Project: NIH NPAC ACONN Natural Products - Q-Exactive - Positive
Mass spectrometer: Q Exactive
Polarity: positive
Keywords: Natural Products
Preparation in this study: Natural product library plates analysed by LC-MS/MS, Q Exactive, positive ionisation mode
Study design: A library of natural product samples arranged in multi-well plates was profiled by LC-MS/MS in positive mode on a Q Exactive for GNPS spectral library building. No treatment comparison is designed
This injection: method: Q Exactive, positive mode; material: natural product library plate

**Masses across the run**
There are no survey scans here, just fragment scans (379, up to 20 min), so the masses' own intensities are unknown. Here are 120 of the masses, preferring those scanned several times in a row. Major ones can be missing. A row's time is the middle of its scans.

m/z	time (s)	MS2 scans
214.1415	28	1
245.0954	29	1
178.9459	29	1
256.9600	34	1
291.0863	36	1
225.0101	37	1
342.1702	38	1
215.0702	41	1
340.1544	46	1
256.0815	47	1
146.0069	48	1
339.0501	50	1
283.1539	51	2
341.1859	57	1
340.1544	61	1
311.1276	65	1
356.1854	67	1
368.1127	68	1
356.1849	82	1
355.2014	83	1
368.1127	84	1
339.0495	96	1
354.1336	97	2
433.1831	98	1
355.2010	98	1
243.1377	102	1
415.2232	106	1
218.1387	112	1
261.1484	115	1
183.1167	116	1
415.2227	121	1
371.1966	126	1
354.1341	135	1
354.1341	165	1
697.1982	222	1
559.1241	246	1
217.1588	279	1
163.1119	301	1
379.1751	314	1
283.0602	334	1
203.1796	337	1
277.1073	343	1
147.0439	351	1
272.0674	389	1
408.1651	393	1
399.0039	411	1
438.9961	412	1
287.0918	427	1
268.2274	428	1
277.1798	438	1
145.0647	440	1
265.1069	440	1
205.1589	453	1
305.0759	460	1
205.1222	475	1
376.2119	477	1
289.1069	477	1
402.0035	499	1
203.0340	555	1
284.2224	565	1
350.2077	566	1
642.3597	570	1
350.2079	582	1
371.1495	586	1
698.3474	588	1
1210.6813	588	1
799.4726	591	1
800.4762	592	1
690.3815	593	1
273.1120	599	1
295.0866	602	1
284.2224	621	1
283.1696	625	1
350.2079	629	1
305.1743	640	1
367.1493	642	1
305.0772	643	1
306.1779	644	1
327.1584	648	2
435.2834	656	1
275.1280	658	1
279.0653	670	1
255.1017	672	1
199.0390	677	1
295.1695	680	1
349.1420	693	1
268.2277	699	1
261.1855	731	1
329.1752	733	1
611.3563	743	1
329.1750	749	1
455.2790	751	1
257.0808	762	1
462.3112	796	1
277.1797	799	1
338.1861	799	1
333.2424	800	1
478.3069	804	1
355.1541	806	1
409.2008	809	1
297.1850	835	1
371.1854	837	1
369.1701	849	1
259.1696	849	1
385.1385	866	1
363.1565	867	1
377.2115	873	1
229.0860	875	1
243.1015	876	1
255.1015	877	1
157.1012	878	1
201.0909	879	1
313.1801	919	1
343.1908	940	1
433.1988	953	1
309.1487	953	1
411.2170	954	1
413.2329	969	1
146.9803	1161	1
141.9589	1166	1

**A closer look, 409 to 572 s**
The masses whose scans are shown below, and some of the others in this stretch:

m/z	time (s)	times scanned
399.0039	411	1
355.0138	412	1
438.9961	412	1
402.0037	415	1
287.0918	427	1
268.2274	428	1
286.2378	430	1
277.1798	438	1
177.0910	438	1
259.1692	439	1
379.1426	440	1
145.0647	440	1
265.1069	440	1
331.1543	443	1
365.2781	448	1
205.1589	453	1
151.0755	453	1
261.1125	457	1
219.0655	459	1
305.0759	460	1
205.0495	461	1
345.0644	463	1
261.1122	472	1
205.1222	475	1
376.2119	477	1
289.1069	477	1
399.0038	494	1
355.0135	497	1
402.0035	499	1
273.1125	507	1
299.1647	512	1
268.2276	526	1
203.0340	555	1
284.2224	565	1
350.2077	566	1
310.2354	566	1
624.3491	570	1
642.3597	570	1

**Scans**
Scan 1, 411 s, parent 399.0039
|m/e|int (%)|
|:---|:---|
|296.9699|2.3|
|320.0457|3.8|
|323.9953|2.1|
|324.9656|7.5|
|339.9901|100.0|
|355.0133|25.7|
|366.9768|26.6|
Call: Ion C17H13Cl2O7+, likely [M+H]+ of C17H12Cl2O7; structure open. Class: Benzofurans.
Peak assignments:
- 324.9656: C14H7Cl2O5+ (C3H6O2 lost)
- 339.9901: C15H10Cl2O5+•
- 355.0133: C16H13Cl2O5+ (CO2 lost)
- 366.9768: C16H9Cl2O6+ (CH4O lost)
Chance of each structure for C17H12Cl2O7 [M+H]+:
- Geodin, COC(=O)C1=CC(=O)C=C(OC)C12Oc1c(Cl)c(C)c(Cl)c(O)c1C2=O (0.27)
- COC(=O)C1=CC(=O)C=C(C)C12Oc1c(Cl)c(OC)c(Cl)c(O)c1C2=O (in silico) (0.04)
- something else (0.69)

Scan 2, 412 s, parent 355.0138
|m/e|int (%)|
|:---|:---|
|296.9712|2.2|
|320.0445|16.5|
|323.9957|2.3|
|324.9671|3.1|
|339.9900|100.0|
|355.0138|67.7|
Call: Composition C16H13Cl2O5+; not identified further. Class: Benzopyrans. Possibly formed in the source.
Peak assignments:
- 320.0445: C16H13ClO5+•
- 339.9900: C15H10Cl2O5+•
- 355.0138: C16H13Cl2O5+ (precursor)

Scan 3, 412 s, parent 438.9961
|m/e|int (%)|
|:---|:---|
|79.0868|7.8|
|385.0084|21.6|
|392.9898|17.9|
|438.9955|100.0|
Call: Tentative composition C17H14Cl2NaO8+.
Peak assignments:
- 392.9898: C16H12Cl2NaO6+ (CH2O2 lost)
- 438.9955: C17H14Cl2NaO8+ (precursor)

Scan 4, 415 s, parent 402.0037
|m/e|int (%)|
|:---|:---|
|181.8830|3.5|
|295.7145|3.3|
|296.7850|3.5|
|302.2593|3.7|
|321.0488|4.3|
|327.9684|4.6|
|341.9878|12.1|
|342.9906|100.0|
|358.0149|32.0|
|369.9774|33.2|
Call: Losses from the precursor: CH4O to 369.9774, CO2 to 358.0149. No confident formula. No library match.

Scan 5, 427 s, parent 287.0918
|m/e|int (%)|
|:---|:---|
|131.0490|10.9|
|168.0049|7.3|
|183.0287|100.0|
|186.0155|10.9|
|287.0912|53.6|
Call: [M+H]+ of C16H14O5. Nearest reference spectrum Dihydrooroxylin A, COc1c(O)cc2c(c1O)C(=O)CC(c1ccccc1)O2; the fit is partial, so an isomer is as likely.
Peak assignments:
- 131.0490: C9H7O+ (C7H8O4 lost)
- 183.0287: C8H7O5+ (C8H8 lost)
- 287.0912: C16H15O5+ (precursor)

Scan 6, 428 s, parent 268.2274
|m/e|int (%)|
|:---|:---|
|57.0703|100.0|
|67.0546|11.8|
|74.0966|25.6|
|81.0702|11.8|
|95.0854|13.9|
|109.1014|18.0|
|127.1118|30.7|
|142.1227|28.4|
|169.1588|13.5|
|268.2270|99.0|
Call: Composition C16H30NO2+; not identified further.
Peak assignments:
- 57.0703: C4H9+
- 67.0546: C5H7+
- 74.0966: C4H12N+ (C12H18O2 lost)
- 81.0702: C6H9+ (C10H21NO2 lost)
- 95.0854: C7H11+ (C9H19NO2 lost)
- 109.1014: C8H13+ (C8H17NO2 lost)
- 127.1118: C8H15O+ (C8H15NO lost)
- 142.1227: C8H16NO+ (C8H14O lost)
- 169.1588: C11H21O+ (C5H9NO lost)
- 268.2270: C16H30NO2+ (precursor)

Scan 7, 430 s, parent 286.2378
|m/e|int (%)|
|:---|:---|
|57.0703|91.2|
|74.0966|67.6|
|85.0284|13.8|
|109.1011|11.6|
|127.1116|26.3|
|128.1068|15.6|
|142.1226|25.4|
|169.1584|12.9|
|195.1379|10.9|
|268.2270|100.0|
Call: Tentatively the lipid FA 12:1;O2 amide of isobutylamine (C16H31NO3, [M+H]+).
Peak assignments:
- 57.0703: C4H9+
- 74.0966: C4H12N+
- 85.0284: C4H5O2+
- 109.1011: C8H13+ (C8H19NO3 lost)
- 127.1116: C8H15O+ (C8H17NO2 lost)
- 128.1068: C7H14NO+ (C9H18O2 lost)
- 142.1226: C8H16NO+ (C8H16O2 lost)
- 169.1584: C11H21O+ (C5H11NO2 lost)
- 268.2270: C16H30NO2+ (H2O lost)

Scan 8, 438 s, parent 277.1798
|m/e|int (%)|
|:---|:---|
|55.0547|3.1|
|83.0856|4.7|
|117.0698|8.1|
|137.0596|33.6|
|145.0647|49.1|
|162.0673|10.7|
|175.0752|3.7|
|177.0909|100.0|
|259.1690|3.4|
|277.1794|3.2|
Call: [M+H-H2O]+, C17H26O4, C(O)(CCCCC)CC(=O)CCc1ccc(O)c(OC)c1, 6-Gingerol [level 2].
Peak assignments:
- 55.0547: C4H7+
- 83.0856: C6H11+ (C11H14O3 lost)
- 117.0698: C9H9+ (C8H16O3 lost)
- 137.0596: C8H9O2+ (C9H16O lost)
- 145.0647: C10H9O+ (C7H16O2 lost)
- 162.0673: C10H10O2+•
- 175.0752: C11H11O2+ (C6H14O lost)
- 177.0909: C11H13O2+ (C6H12O lost)
- 259.1690: C17H23O2+ (H2O lost)
- 277.1794: C17H25O3+ (precursor)

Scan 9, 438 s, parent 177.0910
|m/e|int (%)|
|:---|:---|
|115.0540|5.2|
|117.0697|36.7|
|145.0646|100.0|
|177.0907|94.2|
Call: Composition C11H13O2+; not identified further.
Peak assignments:
- 115.0540: C9H7+ (C2H6O2 lost)
- 117.0697: C9H9+ (C2H4O2 lost)
- 145.0646: C10H9O+ (CH4O lost)
- 177.0907: C11H13O2+ (precursor)

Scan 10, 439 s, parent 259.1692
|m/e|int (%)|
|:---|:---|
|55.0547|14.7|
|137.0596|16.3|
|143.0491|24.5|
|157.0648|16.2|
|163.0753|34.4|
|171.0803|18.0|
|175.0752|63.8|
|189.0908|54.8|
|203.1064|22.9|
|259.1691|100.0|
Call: Appears at about the same time as scan 8, and together they fit one molecule, C17H26O4, as [M+H-H2O]+ there and [M+H-2H2O]+ here. That would make the ion C17H23O2+.
Peak assignments:
- 55.0547: C4H7+
- 137.0596: C8H9O2+ (C9H14 lost)
- 143.0491: C10H7O+ (C7H16O lost)
- 157.0648: C11H9O+ (C6H14O lost)
- 163.0753: C10H11O2+ (C7H12 lost)
- 171.0803: C12H11O+ (C5H12O lost)
- 175.0752: C11H11O2+ (C6H12 lost)
- 189.0908: C12H13O2+ (C5H10 lost)
- 203.1064: C13H15O2+ (C4H8 lost)
- 259.1691: C17H23O2+ (precursor)

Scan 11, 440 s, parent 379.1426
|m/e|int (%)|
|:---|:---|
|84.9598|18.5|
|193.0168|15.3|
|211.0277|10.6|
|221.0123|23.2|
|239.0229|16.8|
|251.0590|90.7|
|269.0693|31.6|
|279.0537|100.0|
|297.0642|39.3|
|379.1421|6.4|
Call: Reads as metal adduct ion.

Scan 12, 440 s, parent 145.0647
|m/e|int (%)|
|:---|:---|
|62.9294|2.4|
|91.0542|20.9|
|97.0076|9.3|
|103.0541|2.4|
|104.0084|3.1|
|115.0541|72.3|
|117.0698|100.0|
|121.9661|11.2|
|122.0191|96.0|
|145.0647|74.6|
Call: Composition C10H9O+; not identified further.
Peak assignments:
- 91.0542: C7H7+ (C3H2O lost)
- 115.0541: C9H7+ (CH2O lost)
- 117.0698: C9H9+ (CO lost)
- 145.0647: C10H9O+ (precursor)

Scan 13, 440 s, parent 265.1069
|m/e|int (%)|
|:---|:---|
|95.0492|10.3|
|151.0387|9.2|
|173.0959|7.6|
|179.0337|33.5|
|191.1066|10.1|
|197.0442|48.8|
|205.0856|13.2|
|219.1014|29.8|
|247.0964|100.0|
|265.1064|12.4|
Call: Composition C14H17O5+; not identified further.
Peak assignments:
- 95.0492: C6H7O+ (C8H10O4 lost)
- 151.0387: C8H7O3+ (C6H10O2 lost)
- 173.0959: C12H13O+ (C2H4O4 lost)
- 179.0337: C9H7O4+ (C5H10O lost)
- 191.1066: C12H15O2+ (C2H2O3 lost)
- 197.0442: C9H9O5+ (C5H8 lost)
- 205.0856: C12H13O3+ (C2H4O2 lost)
- 219.1014: C13H15O3+ (CH2O2 lost)
- 247.0964: C14H15O4+ (H2O lost)
- 265.1064: C14H17O5+ (precursor)

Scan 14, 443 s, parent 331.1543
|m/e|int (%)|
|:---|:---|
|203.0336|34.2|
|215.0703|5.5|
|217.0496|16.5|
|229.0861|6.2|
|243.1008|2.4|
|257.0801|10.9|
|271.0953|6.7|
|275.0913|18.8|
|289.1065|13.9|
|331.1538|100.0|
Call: Ion C19H23O5+, likely [M+H]+ of C19H22O5; structure open. Class: Coumarins and derivatives.
Peak assignments:
- 203.0336: C11H7O4+ (C8H16O lost)
- 215.0703: C13H11O3+ (C6H12O2 lost)
- 217.0496: C12H9O4+ (C7H14O lost)
- 229.0861: C14H13O3+ (C5H10O2 lost)
- 243.1008: C15H15O3+ (C4H8O2 lost)
- 257.0801: C15H13O4+ (C4H10O lost)
- 271.0953: C16H15O4+ (C3H8O lost)
- 275.0913: C15H15O5+ (C4H8 lost)
- 289.1065: C16H17O5+ (C3H6 lost)
- 331.1538: C19H23O5+ (precursor)

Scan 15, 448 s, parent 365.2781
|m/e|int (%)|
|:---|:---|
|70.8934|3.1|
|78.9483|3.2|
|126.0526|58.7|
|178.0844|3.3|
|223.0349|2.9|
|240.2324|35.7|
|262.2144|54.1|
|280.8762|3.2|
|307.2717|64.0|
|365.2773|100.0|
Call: Lauramidopropyl betaine, CCCCCCCCCCCC(=O)NCCC[N+](C)(C)CC(=O)[O-] or a close isomer (C19H38N2O3, [M+Na]+). Class: Carboxylic acids and derivatives.
Peak assignments:
- 126.0526: C4H9NNaO2+
- 178.0844: C8H13NNaO2+ (C11H25NO lost)
- 240.2324: C15H30NO+ (C4H8NNaO2 lost)
- 262.2144: C15H29NNaO+ (C4H9NO2 lost)
- 307.2717: C17H36N2NaO+ (C2H2O2 lost)
- 365.2773: C19H38N2NaO3+ (precursor)

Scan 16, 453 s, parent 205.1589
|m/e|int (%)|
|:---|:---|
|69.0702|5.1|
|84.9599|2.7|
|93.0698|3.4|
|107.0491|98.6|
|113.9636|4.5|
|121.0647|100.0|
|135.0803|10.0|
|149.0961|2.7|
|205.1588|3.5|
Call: Composition C14H21O+; not identified further.
Peak assignments:
- 69.0702: C5H9+ (C9H12O lost)
- 107.0491: C7H7O+ (C7H14 lost)
- 121.0647: C8H9O+ (C6H12 lost)
- 135.0803: C9H11O+ (C5H10 lost)
- 205.1588: C14H21O+ (precursor)

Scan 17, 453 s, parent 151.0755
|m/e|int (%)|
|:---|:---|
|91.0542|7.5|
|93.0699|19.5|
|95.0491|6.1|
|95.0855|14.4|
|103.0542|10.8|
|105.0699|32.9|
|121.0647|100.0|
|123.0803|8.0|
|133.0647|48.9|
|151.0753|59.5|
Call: Composition C9H11O2+; not identified further.
Peak assignments:
- 91.0542: C7H7+ (C2H4O2 lost)
- 93.0699: C7H9+ (C2H2O2 lost)
- 95.0491: C6H7O+ (C3H4O lost)
- 95.0855: C7H11+ (C2O2 lost)
- 103.0542: C8H7+ (CH4O2 lost)
- 105.0699: C8H9+ (CH2O2 lost)
- 121.0647: C8H9O+ (CH2O lost)
- 123.0803: C8H11O+ (CO lost)
- 133.0647: C9H9O+ (H2O lost)
- 151.0753: C9H11O2+ (precursor)

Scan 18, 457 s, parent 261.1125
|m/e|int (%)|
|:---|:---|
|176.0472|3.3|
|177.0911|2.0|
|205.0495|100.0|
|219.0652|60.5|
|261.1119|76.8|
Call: Ion C15H17O4+, likely [M+H]+ of C15H16O4; structure open. Class: Coumarins and derivatives.
Peak assignments:
- 205.0495: C11H9O4+ (C4H8 lost)
- 219.0652: C12H11O4+ (C3H6 lost)
- 261.1119: C15H17O4+ (precursor)

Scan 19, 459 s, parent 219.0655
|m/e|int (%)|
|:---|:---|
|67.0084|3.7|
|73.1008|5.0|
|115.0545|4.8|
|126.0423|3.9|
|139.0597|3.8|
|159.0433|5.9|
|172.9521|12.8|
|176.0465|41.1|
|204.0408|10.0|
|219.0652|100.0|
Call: Composition C12H11O4+; not identified further.
Peak assignments:
- 115.0545: C9H7+ (C3H4O4 lost)
- 159.0433: C10H7O2+ (C2H4O2 lost)
- 176.0465: C10H8O3+•
- 204.0408: C11H8O4+•
- 219.0652: C12H11O4+ (precursor)
Chance of each structure for C12H10O4 [M+H]+:
- 5,6-dimethoxyfuro[2,3-b][1]benzofuran, COc1ccc2c(oc3occc32)c1OC (0.11)
- 7-hydroxy-5-methoxy-6-methylnaphthalene-1,4-dione, COc1c(C)c(O)cc2c1C(=O)C=CC2=O (0.08)
- 6,8-dimethoxyfuro[2,3-b][1]benzofuran, COc1cc(OC)c2c(c1)oc1occc12 (0.08)
- 8-ethyl-[1,3]dioxolo[4,5-h]chromen-6-one, CCc1cc(=O)c2ccc3c(c2o1)OCO3 (0.07)
- something else (0.66)

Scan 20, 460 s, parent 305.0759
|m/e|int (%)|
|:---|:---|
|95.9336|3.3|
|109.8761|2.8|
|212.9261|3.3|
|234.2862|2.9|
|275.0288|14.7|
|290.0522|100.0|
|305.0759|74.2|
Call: Appears at about the same time as scan 18, and together they fit one molecule, C15H16O4, as [M+H]+ there and [M+2Na-H]+ here. From this scan alone: Formula candidates: C17H18ClOS+ 0.46. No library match.

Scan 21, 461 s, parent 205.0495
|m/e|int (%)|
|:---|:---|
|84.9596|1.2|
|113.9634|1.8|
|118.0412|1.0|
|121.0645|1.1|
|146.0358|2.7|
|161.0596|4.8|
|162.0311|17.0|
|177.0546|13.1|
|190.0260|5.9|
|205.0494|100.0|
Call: Composition C11H9O4+; not identified further. Possibly formed in the source.
Peak assignments:
- 121.0645: C8H9O+ (C3O3 lost)
- 146.0358: C9H6O2+•
- 161.0596: C10H9O2+ (CO2 lost)
- 162.0311: C9H6O3+•
- 177.0546: C10H9O3+ (CO lost)
- 190.0260: C10H6O4+•
- 205.0494: C11H9O4+ (precursor)

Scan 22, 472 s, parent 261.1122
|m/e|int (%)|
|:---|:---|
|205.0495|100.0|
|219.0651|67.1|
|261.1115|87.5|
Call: Composition C15H17O4+; not identified further. Class: Coumarins and derivatives.
Peak assignments:
- 205.0495: C11H9O4+ (C4H8 lost)
- 219.0651: C12H11O4+ (C3H6 lost)
- 261.1115: C15H17O4+ (precursor)

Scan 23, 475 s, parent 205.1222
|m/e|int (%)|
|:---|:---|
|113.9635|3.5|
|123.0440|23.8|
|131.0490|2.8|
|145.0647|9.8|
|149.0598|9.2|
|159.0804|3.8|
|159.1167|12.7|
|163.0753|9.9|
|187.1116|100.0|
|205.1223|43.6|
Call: Ion C13H17O2+, likely [M+H]+ of C13H16O2; structure open.
Peak assignments:
- 123.0440: C7H7O2+ (C6H10 lost)
- 145.0647: C10H9O+ (C3H8O lost)
- 149.0598: C9H9O2+ (C4H8 lost)
- 159.1167: C12H15+ (CH2O2 lost)
- 163.0753: C10H11O2+ (C3H6 lost)
- 187.1116: C13H15O+ (H2O lost)
- 205.1223: C13H17O2+ (precursor)

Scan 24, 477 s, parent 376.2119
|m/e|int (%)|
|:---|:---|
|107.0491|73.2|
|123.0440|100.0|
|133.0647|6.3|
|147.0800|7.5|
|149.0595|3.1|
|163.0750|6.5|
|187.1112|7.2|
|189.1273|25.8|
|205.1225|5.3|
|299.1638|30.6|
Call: Ion C21H30NO5+, likely [M+NH4]+ of C21H26O5; structure open.
Peak assignments:
- 107.0491: C7H7O+
- 123.0440: C7H7O2+
- 133.0647: C9H9O+
- 147.0800: C10H11O+
- 163.0750: C10H11O2+
- 187.1112: C13H15O+ (C8H15NO4 lost)
- 189.1273: C13H17O+ (C8H13NO4 lost)
- 205.1225: C13H17O2+ (C8H13NO3 lost)
- 299.1638: C19H23O3+ (C2H7NO2 lost)
Chance of each structure for C21H26O5 [M+NH4]+:
- CC(=O)OC(CCCCc1ccc(O)cc1)CCc1ccc(O)c(O)c1 (0.47)
- CC(=O)OC(CCCCc1ccc(O)c(O)c1)CCc1ccc(O)cc1 (0.10)
- something else (0.43)

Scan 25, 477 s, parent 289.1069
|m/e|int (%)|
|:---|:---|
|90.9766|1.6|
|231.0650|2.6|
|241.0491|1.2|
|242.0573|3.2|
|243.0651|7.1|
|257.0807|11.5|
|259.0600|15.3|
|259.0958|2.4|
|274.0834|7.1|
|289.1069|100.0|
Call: 5,10-dimethoxy-2,2-dimethylpyrano[3,2-g]chromen-8-one, C16H16O5, [M+H]+, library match (level 2). SMILES COc1c2c(c(OC)c3oc(=O)ccc13)OC(C)(C)C=C2.
Peak assignments:
- 231.0650: C13H11O4+ (C3H6O lost)
- 241.0491: C14H9O4+
- 242.0573: C14H10O4+•
- 243.0651: C14H11O4+ (C2H6O lost)
- 257.0807: C15H13O4+ (CH4O lost)
- 259.0600: C14H11O5+ (C2H6 lost)
- 259.0958: C15H15O4+ (CH2O lost)
- 274.0834: C15H14O5+•
- 289.1069: C16H17O5+ (precursor)

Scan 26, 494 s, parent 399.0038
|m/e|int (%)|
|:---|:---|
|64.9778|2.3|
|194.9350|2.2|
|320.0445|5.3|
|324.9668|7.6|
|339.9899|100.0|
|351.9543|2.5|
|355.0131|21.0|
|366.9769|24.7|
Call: Ion C17H13Cl2O7+, likely [M+H]+ of C17H12Cl2O7; structure open. Class: Benzofurans.
Peak assignments:
- 324.9668: C14H7Cl2O5+ (C3H6O2 lost)
- 339.9899: C15H10Cl2O5+•
- 355.0131: C16H13Cl2O5+ (CO2 lost)
- 366.9769: C16H9Cl2O6+ (CH4O lost)
Chance of each structure for C17H12Cl2O7 [M+H]+:
- Geodin, COC(=O)C1=CC(=O)C=C(OC)C12Oc1c(Cl)c(C)c(Cl)c(O)c1C2=O (0.27)
- COC(=O)C1=CC(=O)C=C(C)C12Oc1c(Cl)c(OC)c(Cl)c(O)c1C2=O (in silico) (0.04)
- something else (0.69)

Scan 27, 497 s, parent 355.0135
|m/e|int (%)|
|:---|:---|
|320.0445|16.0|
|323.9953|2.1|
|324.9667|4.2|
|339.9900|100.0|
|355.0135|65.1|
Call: Composition C16H13Cl2O5+; not identified further. Class: Benzopyrans. Possibly formed in the source.
Peak assignments:
- 320.0445: C16H13ClO5+•
- 324.9667: C14H7Cl2O5+ (C2H6 lost)
- 339.9900: C15H10Cl2O5+•
- 355.0135: C16H13Cl2O5+ (precursor)

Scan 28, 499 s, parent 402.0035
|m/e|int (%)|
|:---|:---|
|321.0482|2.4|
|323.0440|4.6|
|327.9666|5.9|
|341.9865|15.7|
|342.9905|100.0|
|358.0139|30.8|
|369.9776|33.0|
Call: Losses from the precursor: CH4O to 369.9776, CO2 to 358.0139. No confident formula. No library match.

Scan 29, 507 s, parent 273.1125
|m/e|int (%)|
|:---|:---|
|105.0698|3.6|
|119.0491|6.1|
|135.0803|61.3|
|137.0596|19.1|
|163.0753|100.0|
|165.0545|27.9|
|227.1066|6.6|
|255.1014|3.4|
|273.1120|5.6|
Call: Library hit: Angolensin (r); C16H16O4; [M+H]+; COc1ccc(C(C)C(=O)c2ccc(O)cc2O)cc1. Compound class: Phenylpropanoids and polyketides > Alpha-methyldeoxybenzoin flavonoids.
Peak assignments:
- 119.0491: C8H7O+ (C8H10O3 lost)
- 135.0803: C9H11O+ (piece *C(C)c1ccc(OC)cc1)
- 137.0596: C8H9O2+ (C8H8O2 lost)
- 163.0753: C10H11O2+ (piece *C(=O)C(C)c1ccc(OC)cc1)
- 165.0545: C9H9O3+ (piece *C(C)C(=O)c1ccc(O)cc1O)
- 227.1066: C15H15O2+ (CH2O2 lost)
- 255.1014: C16H15O3+ (H2O lost)
- 273.1120: C16H17O4+ (precursor)

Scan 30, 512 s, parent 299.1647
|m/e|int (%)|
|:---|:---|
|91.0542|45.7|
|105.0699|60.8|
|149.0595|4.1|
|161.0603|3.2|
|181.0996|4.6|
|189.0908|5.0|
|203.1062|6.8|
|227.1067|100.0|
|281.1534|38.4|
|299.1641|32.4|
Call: Composition C19H23O3+; not identified further. Class: Stilbenes.
Peak assignments:
- 91.0542: C7H7+
- 105.0699: C8H9+ (C11H14O3 lost)
- 149.0595: C9H9O2+ (C10H14O lost)
- 189.0908: C12H13O2+ (C7H10O lost)
- 203.1062: C13H15O2+ (C6H8O lost)
- 227.1067: C15H15O2+ (C4H8O lost)
- 281.1534: C19H21O2+ (H2O lost)
- 299.1641: C19H23O3+ (precursor)

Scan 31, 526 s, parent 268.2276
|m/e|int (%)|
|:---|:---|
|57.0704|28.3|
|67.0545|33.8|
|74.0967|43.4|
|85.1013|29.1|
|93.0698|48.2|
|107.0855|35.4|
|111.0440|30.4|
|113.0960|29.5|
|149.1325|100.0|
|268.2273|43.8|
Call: Composition C16H30NO2+; not identified further.
Peak assignments:
- 57.0704: C4H9+
- 67.0545: C5H7+
- 74.0967: C4H12N+ (C12H18O2 lost)
- 85.1013: C6H13+ (C10H17NO2 lost)
- 93.0698: C7H9+ (C9H21NO2 lost)
- 107.0855: C8H11+ (C8H19NO2 lost)
- 111.0440: C6H7O2+ (C10H23N lost)
- 113.0960: C7H13O+ (C9H17NO lost)
- 149.1325: C11H17+ (C5H13NO2 lost)
- 268.2273: C16H30NO2+ (precursor)

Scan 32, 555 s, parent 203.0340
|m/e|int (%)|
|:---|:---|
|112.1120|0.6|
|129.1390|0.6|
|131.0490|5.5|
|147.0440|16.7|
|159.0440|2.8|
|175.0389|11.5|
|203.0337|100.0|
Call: Ion C11H7O4+, likely [M+H]+ of C11H6O4; structure open. Class: Coumarins and derivatives.
Peak assignments:
- 131.0490: C9H7O+ (C2O3 lost)
- 147.0440: C9H7O2+ (C2O2 lost)
- 159.0440: C10H7O2+ (CO2 lost)
- 175.0389: C10H7O3+ (CO lost)
- 203.0337: C11H7O4+ (precursor)
Chance of each structure for C11H6O4 [M+H]+:
- Bergaptol, O=c1ccc2c(O)c3ccoc3cc2o1 (0.10)
- Isobergaptol, O=c1ccc2c(O)cc3occc3c2o1 (0.09)
- O=c1ccc2cc3c(cc2o1)OC1OC31 (0.07)
- Heratomol, O=c1ccc2cc(O)c3occc3c2o1 (0.03)
- something else (0.71)

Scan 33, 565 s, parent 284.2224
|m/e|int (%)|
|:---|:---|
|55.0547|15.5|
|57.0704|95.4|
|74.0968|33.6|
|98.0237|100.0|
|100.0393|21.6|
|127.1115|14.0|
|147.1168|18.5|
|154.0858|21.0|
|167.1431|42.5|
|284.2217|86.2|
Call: Composition C16H30NO3+; not identified further.
Peak assignments:
- 55.0547: C4H7+
- 57.0704: C4H9+
- 74.0968: C4H12N+
- 98.0237: C4H4NO2+ (C12H26O lost)
- 100.0393: C4H6NO2+ (C12H24O lost)
- 127.1115: C8H15O+ (C8H15NO2 lost)
- 147.1168: C11H15+
- 154.0858: C8H12NO2+ (C8H18O lost)
- 167.1431: C11H19O+ (C5H11NO2 lost)
- 284.2217: C16H30NO3+ (precursor)

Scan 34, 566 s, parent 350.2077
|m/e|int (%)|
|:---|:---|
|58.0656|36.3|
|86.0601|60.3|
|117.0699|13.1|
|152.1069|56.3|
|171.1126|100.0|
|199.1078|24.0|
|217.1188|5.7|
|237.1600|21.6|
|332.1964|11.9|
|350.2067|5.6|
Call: Ion C18H28N3O4+, likely [M+H]+ of C18H27N3O4; structure open.
Peak assignments:
- 58.0656: C3H8N+
- 86.0601: C4H8NO+
- 117.0699: C9H9+
- 152.1069: C9H14NO+ (C9H14N2O3 lost)
- 171.1126: C8H15N2O2+ (C10H13NO2 lost)
- 199.1078: C9H15N2O3+ (C9H13NO lost)
- 217.1188: C9H17N2O4+ (C9H11N lost)
- 237.1600: C13H21N2O2+ (C5H7NO2 lost)
- 332.1964: C18H26N3O3+ (H2O lost)
- 350.2067: C18H28N3O4+ (precursor)

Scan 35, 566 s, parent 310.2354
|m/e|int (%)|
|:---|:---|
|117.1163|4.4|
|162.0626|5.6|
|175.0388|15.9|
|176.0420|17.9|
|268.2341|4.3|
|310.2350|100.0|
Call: Composition C16H33NNaO3+; not identified further. Another ion of the same compound would help confirm this.

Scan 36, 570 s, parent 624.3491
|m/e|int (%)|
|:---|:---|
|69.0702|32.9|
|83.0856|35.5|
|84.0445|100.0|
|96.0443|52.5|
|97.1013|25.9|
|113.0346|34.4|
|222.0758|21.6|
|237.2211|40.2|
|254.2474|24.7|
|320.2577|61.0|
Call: Fragments with one fitting formula: 113.0346 C4H5N2O2+, 97.1013 C7H13+, 96.0443 C5H6NO+, 84.0445 C4H6NO+, 83.0856 C6H11+, 69.0702 C5H9+. Commonly read as 84.0445 (glutamate or glutamine fragment), though other structures fit. Formula candidates: C31H50N3O10+ 0.25. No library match.

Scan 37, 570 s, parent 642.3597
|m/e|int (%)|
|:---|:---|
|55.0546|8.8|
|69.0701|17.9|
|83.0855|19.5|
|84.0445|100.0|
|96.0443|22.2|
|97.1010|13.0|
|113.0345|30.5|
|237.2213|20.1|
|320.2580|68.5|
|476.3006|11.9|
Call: Fragments with one fitting formula: 113.0345 C4H5N2O2+, 97.1010 C7H13+, 96.0443 C5H6NO+, 84.0445 C4H6NO+, 83.0855 C6H11+, 69.0701 C5H9+, 55.0546 C4H7+. Commonly read as 84.0445 (glutamate or glutamine fragment), though other structures fit. No confident formula. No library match.

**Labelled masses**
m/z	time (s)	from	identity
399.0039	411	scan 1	probably C17H12Cl2O7 [M+H]+
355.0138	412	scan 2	C16H13Cl2O5+
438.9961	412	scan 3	tentatively C17H14Cl2NaO8+
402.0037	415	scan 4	unlabelled
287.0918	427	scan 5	tentatively Dihydrooroxylin A or an isomer, C16H14O5 [M+H]+
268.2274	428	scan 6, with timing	probably [M+H-H2O]+ of the molecule that gives 286.2378 (tentatively FA 12:1;O2 amide of isobutylamine)
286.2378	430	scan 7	tentatively FA 12:1;O2 amide of isobutylamine, C16H31NO3 [M+H]+
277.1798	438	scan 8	putatively 6-Gingerol, C17H26O4 [M+H-H2O]+
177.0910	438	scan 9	C11H13O2+
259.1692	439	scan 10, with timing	probably [M+H-2H2O]+ of the molecule that gives 277.1798 (putatively 6-Gingerol)
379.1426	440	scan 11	probably a metal adduct ion
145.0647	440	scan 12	C10H9O+
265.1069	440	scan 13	C14H17O5+
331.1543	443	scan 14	probably C19H22O5 [M+H]+
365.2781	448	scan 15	Lauramidopropyl betaine or an isomer, C19H38N2O3 [M+Na]+, usually a lab contaminant
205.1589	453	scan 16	C14H21O+
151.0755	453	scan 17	C9H11O2+
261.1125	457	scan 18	probably C15H16O4 [M+H]+
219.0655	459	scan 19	C12H11O4+
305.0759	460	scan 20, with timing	probably [M+2Na-H]+ of the molecule that gives 261.1125 (C15H16O4)
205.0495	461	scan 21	C11H9O4+
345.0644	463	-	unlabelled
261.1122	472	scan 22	C15H17O4+
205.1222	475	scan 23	probably C13H16O2 [M+H]+
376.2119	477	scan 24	probably C21H26O5 [M+NH4]+
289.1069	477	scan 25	putatively 5,10-dimethoxy-2,2-dimethylpyrano[3,2-g]chromen-8-one, C16H16O5 [M+H]+
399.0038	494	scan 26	probably C17H12Cl2O7 [M+H]+
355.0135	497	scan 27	C16H13Cl2O5+
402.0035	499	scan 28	unlabelled
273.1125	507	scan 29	putatively Angolensin (r), C16H16O4 [M+H]+
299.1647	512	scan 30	C19H23O3+
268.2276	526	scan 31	C16H30NO2+
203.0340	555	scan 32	probably C11H6O4 [M+H]+
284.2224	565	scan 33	C16H30NO3+
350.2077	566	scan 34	probably C18H27N3O4 [M+H]+
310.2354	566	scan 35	probably C16H33NNaO3+
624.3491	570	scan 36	unlabelled
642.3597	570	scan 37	unlabelled

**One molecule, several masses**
- At 430 s, 2 masses probably come from one molecule, tentatively FA 12:1;O2 amide of isobutylamine (C16H31NO3): 286.2378 [M+H]+ and 268.2274 [M+H-H2O]+.
- At 438 s, 2 masses probably come from one molecule, putatively 6-Gingerol (C17H26O4): 277.1798 [M+H-H2O]+ and 259.1692 [M+H-2H2O]+.
- At 457 s, 2 masses probably come from one molecule, C15H16O4: 261.1125 [M+H]+ and 305.0759 [M+2Na-H]+.